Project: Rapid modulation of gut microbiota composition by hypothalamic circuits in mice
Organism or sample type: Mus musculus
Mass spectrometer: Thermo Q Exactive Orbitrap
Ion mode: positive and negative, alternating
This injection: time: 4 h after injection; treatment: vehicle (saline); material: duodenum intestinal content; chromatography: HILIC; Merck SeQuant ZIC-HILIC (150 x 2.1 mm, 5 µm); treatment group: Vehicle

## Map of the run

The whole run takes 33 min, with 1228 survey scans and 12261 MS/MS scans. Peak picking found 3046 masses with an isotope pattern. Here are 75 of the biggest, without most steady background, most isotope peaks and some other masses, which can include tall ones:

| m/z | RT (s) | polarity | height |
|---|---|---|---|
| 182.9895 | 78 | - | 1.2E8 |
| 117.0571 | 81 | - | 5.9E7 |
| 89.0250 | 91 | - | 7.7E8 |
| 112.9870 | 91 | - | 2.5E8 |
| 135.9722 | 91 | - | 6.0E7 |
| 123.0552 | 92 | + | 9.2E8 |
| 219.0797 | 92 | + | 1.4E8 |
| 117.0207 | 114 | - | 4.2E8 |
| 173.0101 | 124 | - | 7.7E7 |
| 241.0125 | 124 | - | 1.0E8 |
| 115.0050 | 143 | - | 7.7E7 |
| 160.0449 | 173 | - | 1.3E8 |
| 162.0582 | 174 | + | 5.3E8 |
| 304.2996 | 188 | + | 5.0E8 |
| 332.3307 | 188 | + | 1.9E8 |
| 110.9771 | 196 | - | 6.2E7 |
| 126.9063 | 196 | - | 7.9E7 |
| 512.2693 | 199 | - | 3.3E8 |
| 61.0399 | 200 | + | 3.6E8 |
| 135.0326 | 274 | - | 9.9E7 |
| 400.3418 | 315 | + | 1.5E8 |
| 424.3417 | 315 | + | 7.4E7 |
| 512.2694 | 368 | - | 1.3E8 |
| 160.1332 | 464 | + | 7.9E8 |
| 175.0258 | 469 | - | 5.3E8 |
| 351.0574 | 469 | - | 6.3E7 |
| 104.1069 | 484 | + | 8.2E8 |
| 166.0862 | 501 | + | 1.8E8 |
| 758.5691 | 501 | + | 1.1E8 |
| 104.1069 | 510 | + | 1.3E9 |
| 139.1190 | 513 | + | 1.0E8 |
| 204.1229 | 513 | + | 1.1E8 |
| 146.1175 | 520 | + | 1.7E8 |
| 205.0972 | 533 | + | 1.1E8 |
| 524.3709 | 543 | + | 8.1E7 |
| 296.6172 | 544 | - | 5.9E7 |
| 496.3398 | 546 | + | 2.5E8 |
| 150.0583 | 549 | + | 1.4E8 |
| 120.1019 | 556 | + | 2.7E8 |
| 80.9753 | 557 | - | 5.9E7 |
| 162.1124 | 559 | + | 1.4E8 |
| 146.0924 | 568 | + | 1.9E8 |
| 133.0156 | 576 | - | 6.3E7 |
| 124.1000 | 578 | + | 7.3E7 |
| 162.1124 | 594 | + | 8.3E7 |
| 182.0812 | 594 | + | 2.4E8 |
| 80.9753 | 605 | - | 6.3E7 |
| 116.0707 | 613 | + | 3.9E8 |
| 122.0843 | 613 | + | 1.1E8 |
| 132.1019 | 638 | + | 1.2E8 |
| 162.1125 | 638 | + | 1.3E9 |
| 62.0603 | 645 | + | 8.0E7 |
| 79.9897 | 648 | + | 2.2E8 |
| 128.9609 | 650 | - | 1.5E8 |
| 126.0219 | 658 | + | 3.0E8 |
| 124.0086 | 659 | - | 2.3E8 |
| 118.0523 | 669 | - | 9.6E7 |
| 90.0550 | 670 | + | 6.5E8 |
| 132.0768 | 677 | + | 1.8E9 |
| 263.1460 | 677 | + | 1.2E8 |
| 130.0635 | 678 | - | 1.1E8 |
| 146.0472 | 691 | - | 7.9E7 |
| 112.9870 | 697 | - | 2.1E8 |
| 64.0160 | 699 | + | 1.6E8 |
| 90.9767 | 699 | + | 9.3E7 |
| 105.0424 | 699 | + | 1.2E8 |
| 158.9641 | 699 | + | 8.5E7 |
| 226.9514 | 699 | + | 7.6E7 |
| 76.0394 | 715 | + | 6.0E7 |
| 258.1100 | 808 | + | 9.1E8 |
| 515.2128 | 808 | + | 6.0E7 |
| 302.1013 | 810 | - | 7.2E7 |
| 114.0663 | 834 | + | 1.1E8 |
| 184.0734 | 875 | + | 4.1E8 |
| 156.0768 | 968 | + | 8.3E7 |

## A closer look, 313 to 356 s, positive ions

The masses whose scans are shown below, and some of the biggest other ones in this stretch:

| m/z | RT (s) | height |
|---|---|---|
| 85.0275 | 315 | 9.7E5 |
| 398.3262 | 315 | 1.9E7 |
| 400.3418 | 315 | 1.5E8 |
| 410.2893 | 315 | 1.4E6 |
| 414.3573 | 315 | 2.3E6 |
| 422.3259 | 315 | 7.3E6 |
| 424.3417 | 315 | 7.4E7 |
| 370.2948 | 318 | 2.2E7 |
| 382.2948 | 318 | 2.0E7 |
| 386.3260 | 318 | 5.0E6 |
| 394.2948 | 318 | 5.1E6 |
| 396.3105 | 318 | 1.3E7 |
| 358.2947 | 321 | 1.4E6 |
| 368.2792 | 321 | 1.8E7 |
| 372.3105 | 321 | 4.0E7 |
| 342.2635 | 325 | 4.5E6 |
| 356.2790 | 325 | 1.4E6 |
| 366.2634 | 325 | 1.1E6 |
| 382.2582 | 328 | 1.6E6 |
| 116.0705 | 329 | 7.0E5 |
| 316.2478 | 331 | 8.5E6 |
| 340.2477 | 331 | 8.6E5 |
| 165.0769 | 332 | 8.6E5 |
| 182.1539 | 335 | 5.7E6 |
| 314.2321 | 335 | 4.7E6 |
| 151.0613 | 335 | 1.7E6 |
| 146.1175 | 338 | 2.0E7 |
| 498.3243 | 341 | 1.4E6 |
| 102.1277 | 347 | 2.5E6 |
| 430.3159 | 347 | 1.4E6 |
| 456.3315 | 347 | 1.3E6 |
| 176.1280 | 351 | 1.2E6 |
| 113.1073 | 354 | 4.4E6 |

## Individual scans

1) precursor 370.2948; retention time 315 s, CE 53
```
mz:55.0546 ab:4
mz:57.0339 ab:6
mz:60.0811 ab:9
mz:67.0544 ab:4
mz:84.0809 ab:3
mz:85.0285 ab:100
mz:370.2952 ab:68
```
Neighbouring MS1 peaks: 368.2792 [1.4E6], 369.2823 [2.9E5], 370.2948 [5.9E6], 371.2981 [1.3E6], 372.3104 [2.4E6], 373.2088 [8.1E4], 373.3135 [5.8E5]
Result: Level 3: CAR 14:1 | C21H39NO4 | [M+H]+. Double-bond position and branching are not determined.
Peak formulas, by exact mass:
- 57.0339: C3H5O+
- 60.0811: C3H10N+
- 85.0285: C4H5O2+
- 370.2952: C21H40NO4+ precursor

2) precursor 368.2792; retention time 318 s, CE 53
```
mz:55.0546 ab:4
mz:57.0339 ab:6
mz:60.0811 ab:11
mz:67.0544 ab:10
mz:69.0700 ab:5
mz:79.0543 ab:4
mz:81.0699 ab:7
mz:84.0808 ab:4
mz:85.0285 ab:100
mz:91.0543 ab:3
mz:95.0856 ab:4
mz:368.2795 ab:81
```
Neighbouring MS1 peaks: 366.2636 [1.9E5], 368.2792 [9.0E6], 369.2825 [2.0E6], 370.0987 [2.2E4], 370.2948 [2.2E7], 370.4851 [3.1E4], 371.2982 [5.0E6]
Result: Ion formula C21H38NO4+; adduct and structure open. Estimated probability 1.00. Class: Fatty Acyls.
Peak formulas, by exact mass:
- 57.0339: C3H5O+
- 60.0811: C3H10N+
- 67.0544: C5H7+
- 69.0700: C5H9+
- 79.0543: C6H7+
- 81.0699: C6H9+
- 85.0285: C4H5O2+
- 368.2795: C21H38NO4+ precursor

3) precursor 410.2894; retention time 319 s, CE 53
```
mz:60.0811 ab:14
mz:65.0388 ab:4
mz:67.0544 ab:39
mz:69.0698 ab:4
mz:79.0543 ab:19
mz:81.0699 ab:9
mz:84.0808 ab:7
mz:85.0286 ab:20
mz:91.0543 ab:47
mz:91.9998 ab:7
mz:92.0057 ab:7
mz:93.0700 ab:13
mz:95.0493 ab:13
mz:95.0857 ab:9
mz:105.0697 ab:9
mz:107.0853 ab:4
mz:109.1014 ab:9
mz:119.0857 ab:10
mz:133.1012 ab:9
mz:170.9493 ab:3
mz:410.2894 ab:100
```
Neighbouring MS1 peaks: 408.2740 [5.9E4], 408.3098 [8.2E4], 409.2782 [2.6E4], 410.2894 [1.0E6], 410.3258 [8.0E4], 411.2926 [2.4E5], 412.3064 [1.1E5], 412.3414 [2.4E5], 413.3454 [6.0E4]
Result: Fragments are those of a acylcarnitine. Mass fits CAR 16:3;O, C23H39NO5, as [M+H]+.
Peak formulas, by exact mass:
- 60.0811: C3H10N+
- 65.0388: C5H5+
- 67.0544: C5H7+
- 69.0698: C5H9+
- 79.0543: C6H7+
- 81.0699: C6H9+
- 84.0808: C5H10N+
- 85.0286: C4H5O2+
- 91.0543: C7H7+
- 93.0700: C7H9+
- 95.0493: C6H7O+
- 95.0857: C7H11+
- 105.0697: C8H9+
- 107.0853: C8H11+
- 109.1014: C8H13+
- 119.0857: C9H11+
- 133.1012: C10H13+
- 410.2894: C23H40NO5+ precursor

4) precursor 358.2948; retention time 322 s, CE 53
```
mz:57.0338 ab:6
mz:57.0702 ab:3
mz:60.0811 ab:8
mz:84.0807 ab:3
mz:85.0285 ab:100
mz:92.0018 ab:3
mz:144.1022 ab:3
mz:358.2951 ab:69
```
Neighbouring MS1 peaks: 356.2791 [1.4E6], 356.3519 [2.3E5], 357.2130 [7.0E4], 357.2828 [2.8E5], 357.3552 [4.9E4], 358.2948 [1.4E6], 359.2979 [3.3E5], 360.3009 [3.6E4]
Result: CAR 13:0, C20H39NO4, [M+H]+; acylcarnitine by its class-specific fragments.
Peak formulas, by exact mass:
- 57.0338: C3H5O+
- 60.0811: C3H10N+
- 85.0285: C4H5O2+
- 358.2951: C20H40NO4+ precursor

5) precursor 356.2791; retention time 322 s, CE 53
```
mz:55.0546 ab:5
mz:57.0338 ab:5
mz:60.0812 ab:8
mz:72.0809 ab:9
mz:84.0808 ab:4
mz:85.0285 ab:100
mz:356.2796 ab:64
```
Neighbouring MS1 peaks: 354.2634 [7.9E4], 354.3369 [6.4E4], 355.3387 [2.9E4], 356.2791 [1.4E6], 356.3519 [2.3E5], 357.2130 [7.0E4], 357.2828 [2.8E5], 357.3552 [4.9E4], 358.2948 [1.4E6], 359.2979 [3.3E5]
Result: Lipid: CAR 13:1 (C20H37NO4, [M+H]+).
Peak formulas, by exact mass:
- 55.0546: C4H7+
- 57.0338: C3H5O+
- 60.0812: C3H10N+
- 72.0809: C4H10N+
- 84.0808: C5H10N+
- 85.0285: C4H5O2+
- 356.2796: C20H38NO4+ precursor

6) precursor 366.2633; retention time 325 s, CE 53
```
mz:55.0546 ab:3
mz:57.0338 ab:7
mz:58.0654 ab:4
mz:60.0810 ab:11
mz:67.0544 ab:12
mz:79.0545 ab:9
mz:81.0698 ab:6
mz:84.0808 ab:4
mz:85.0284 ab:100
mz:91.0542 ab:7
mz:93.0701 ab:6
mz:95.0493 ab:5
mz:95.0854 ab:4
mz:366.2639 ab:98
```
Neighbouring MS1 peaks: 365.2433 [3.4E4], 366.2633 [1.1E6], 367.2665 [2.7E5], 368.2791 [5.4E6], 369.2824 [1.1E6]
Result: Ion formula C21H36NO4+; adduct and structure open. Estimated probability 0.97.
Peak formulas, by exact mass:
- 57.0338: C3H5O+
- 60.0810: C3H10N+
- 67.0544: C5H7+
- 79.0545: C6H7+
- 81.0698: C6H9+
- 84.0808: C5H10N+
- 85.0284: C4H5O2+
- 91.0542: C7H7+
- 93.0701: C7H9+
- 95.0493: C6H7O+
- 95.0854: C7H11+
- 366.2639: C21H36NO4+ precursor

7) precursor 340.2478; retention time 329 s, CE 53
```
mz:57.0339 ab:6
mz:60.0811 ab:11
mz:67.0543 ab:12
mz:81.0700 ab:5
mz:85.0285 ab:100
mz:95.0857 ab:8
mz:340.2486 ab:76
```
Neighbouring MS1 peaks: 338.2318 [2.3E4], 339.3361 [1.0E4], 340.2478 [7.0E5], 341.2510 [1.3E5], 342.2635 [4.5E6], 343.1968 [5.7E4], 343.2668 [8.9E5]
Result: Ion formula C19H34NO4+; adduct and structure open. Estimated probability 1.00. Class: Fatty Acyls.
Peak formulas, by exact mass:
- 57.0339: C3H5O+
- 60.0811: C3H10N+
- 67.0543: C5H7+
- 81.0700: C6H9+
- 85.0285: C4H5O2+
- 95.0857: C7H11+
- 340.2486: C19H34NO4+ precursor

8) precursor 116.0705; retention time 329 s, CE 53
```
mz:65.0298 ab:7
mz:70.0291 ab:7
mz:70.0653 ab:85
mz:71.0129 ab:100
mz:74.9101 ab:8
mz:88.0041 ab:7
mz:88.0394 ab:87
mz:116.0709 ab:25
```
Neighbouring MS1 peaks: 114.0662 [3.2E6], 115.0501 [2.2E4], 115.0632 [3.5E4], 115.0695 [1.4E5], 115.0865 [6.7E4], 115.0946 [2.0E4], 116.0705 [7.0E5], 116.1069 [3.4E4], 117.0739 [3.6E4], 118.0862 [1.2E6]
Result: C5H10NO2+; most likely C5H9NO2 as [M+H]+. No structure assigned. Estimated probability 0.97.
Peak formulas, by exact mass:
- 70.0291: C3H4NO+ loss of C2H6O
- 70.0653: C4H8N+ loss of CH2O2
- 71.0129: C3H3O2+ loss of C2H7N
- 88.0394: C3H6NO2+ loss of C2H4
- 116.0709: C5H10NO2+ precursor

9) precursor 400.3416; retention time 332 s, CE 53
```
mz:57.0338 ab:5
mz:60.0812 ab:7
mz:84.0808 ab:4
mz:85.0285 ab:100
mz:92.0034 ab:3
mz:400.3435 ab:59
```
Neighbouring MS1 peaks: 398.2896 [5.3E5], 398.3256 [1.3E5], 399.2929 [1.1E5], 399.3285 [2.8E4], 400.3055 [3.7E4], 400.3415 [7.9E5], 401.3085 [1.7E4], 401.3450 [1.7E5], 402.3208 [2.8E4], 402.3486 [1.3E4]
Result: Ion formula C23H46NO4+; adduct and structure open. Estimated probability 1.00. Class: Fatty Acyls.
Peak formulas, by exact mass:
- 57.0338: C3H5O+
- 60.0812: C3H10N+
- 84.0808: C5H10N+
- 85.0285: C4H5O2+
- 400.3435: C23H46NO4+ precursor

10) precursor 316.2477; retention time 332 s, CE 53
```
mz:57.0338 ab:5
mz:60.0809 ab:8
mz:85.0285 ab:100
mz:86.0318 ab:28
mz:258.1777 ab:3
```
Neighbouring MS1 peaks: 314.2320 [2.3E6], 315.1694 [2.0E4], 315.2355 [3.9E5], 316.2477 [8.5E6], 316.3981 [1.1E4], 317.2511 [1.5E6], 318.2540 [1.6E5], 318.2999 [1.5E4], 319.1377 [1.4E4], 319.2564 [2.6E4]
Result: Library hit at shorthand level: CAR 10:0 | C17H33NO4 | [M+H]+. (acylcarnitine).
Peak formulas, by exact mass:
- 57.0338: C3H5O+
- 60.0809: C3H10N+
- 85.0285: C4H5O2+

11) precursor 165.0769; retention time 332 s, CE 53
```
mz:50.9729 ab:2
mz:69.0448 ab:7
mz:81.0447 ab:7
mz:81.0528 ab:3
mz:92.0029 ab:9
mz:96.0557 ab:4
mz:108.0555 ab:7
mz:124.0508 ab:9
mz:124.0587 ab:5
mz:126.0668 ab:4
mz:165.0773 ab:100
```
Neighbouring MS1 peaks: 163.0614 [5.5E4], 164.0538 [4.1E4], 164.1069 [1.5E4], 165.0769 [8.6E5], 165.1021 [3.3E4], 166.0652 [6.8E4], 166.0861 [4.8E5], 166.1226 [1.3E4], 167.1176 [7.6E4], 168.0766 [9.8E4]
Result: Ion formula C7H9N4O+; adduct and structure open. Estimated probability 1.00. Class: Imidazopyrimidines.
Peak formulas, by exact mass:
- 69.0448: C3H5N2+ loss of C4H4N2O
- 81.0447: C4H5N2+ loss of C3H4N2O
- 96.0557: C4H6N3+ loss of C3H3NO
- 108.0555: C5H6N3+ loss of C2H3NO
- 124.0508: C5H6N3O+ loss of C2H3N
- 126.0668: C5H8N3O+ loss of C2HN
- 165.0773: C7H9N4O+ precursor

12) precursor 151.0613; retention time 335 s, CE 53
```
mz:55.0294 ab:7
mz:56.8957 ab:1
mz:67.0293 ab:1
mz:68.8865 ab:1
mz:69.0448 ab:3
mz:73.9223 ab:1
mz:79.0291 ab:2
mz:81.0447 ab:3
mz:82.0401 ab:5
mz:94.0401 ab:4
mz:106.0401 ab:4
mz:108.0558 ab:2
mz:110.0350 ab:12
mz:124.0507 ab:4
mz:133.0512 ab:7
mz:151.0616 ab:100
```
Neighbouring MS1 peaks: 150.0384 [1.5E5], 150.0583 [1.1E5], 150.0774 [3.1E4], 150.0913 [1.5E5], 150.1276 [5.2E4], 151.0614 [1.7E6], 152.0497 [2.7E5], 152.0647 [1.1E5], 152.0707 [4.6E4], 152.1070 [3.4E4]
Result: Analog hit: Hypoxanthine | O=c1[nH]cnc2[nH]cnc12 | [M+H]+ | delta +14.0157 | +CH2. Formula C6H6N4O, [M+H]+. The link is tentative.
Peak formulas, by exact mass:
- 55.0294: C2H3N2+ loss of C4H4N2O
- 67.0293: C3H3N2+ loss of C3H4N2O
- 69.0448: C3H5N2+ loss of C3H2N2O
- 79.0291: C4H3N2+ loss of C2H4N2O
- 81.0447: C4H5N2+ loss of C2H2N2O
- 82.0401: C3H4N3+ loss of C3H3NO
- 94.0401: C4H4N3+ loss of C2H3NO
- 106.0401: C5H4N3+ loss of CH3NO
- 108.0558: C5H6N3+ loss of HNCO
- 110.0350: C4H4N3O+ loss of C2H3N
- 124.0507: C5H6N3O+ loss of HCN
- 133.0512: C6H5N4+ loss of H2O
- 151.0616: C6H7N4O+ precursor

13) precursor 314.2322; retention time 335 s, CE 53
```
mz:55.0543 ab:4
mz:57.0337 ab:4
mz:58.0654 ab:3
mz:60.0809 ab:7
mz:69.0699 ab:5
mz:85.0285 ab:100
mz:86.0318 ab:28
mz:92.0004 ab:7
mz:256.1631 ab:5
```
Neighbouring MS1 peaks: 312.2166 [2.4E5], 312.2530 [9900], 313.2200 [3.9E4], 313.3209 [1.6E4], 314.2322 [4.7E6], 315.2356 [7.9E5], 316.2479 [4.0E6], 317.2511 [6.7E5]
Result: Ion formula C17H32NO4+; adduct and structure open. Estimated probability 1.00.
Peak formulas, by exact mass:
- 55.0543: C4H7+
- 60.0809: C3H10N+
- 69.0699: C5H9+
- 85.0285: C4H5O2+

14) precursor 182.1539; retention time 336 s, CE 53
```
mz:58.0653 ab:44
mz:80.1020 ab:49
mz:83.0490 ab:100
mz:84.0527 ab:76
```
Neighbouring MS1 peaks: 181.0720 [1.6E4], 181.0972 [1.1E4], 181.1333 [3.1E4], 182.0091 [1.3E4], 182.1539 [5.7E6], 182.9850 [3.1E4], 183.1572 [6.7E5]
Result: Ion formula C11H20NO+; adduct and structure open. Estimated probability 0.98.
Peak formulas, by exact mass:
- 58.0653: C3H8N+ loss of C8H12O
- 83.0490: C5H7O+ loss of C6H13N

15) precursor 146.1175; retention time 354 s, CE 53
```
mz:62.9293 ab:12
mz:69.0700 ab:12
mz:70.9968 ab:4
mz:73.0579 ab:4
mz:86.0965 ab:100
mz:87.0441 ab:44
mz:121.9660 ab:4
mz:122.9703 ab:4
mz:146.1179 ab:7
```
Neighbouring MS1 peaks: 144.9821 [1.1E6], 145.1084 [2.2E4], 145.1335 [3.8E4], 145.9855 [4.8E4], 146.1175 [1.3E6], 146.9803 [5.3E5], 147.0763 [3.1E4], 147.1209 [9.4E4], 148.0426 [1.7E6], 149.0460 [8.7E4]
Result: Ion formula C7H16NO2+; adduct and structure open. Estimated probability 1.00. Class: Carboxylic acids and derivatives.
Peak formulas, by exact mass:
- 69.0700: C5H9+ loss of C2H7NO2
- 86.0965: C5H12N+ loss of C2H4O2
- 87.0441: C4H7O2+ loss of C3H9N
- 146.1179: C7H16NO2+ precursor

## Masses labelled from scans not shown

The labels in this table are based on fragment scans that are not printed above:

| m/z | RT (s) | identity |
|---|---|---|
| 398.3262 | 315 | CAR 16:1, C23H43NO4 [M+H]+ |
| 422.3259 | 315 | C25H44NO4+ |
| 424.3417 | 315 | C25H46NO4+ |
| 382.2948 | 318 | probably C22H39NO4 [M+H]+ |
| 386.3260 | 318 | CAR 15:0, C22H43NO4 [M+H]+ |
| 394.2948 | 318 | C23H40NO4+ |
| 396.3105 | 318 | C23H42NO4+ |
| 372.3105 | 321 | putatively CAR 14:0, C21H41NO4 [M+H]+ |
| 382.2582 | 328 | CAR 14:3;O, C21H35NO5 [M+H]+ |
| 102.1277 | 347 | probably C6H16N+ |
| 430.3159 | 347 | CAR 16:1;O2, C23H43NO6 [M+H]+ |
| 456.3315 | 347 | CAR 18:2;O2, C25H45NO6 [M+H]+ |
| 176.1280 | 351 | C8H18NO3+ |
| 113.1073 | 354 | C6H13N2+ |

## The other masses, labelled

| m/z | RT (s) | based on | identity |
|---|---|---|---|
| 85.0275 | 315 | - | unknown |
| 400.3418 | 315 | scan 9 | C23H46NO4+ |
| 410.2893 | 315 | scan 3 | CAR 16:3;O, C23H39NO5 [M+H]+ |
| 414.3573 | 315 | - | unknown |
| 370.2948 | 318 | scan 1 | CAR 14:1, C21H39NO4 [M+H]+ |
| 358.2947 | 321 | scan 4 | CAR 13:0, C20H39NO4 [M+H]+ |
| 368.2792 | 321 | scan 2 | C21H38NO4+ |
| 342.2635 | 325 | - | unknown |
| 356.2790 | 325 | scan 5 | CAR 13:1, C20H37NO4 [M+H]+ |
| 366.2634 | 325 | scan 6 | C21H36NO4+ |
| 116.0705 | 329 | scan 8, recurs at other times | probably C5H9NO2 [M+H]+ (perhaps background, or a peak's tail) |
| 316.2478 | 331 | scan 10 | putatively CAR 10:0, C17H33NO4 [M+H]+ |
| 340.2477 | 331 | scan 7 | C19H34NO4+ |
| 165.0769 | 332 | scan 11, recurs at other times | C7H9N4O+ (perhaps background, or a peak's tail) |
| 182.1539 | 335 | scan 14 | C11H20NO+ |
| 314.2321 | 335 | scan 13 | C17H32NO4+ |
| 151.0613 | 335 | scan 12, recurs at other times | probably C6H6N4O [M+H]+ (perhaps background, or a peak's tail) |
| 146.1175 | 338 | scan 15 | C7H16NO2+ |
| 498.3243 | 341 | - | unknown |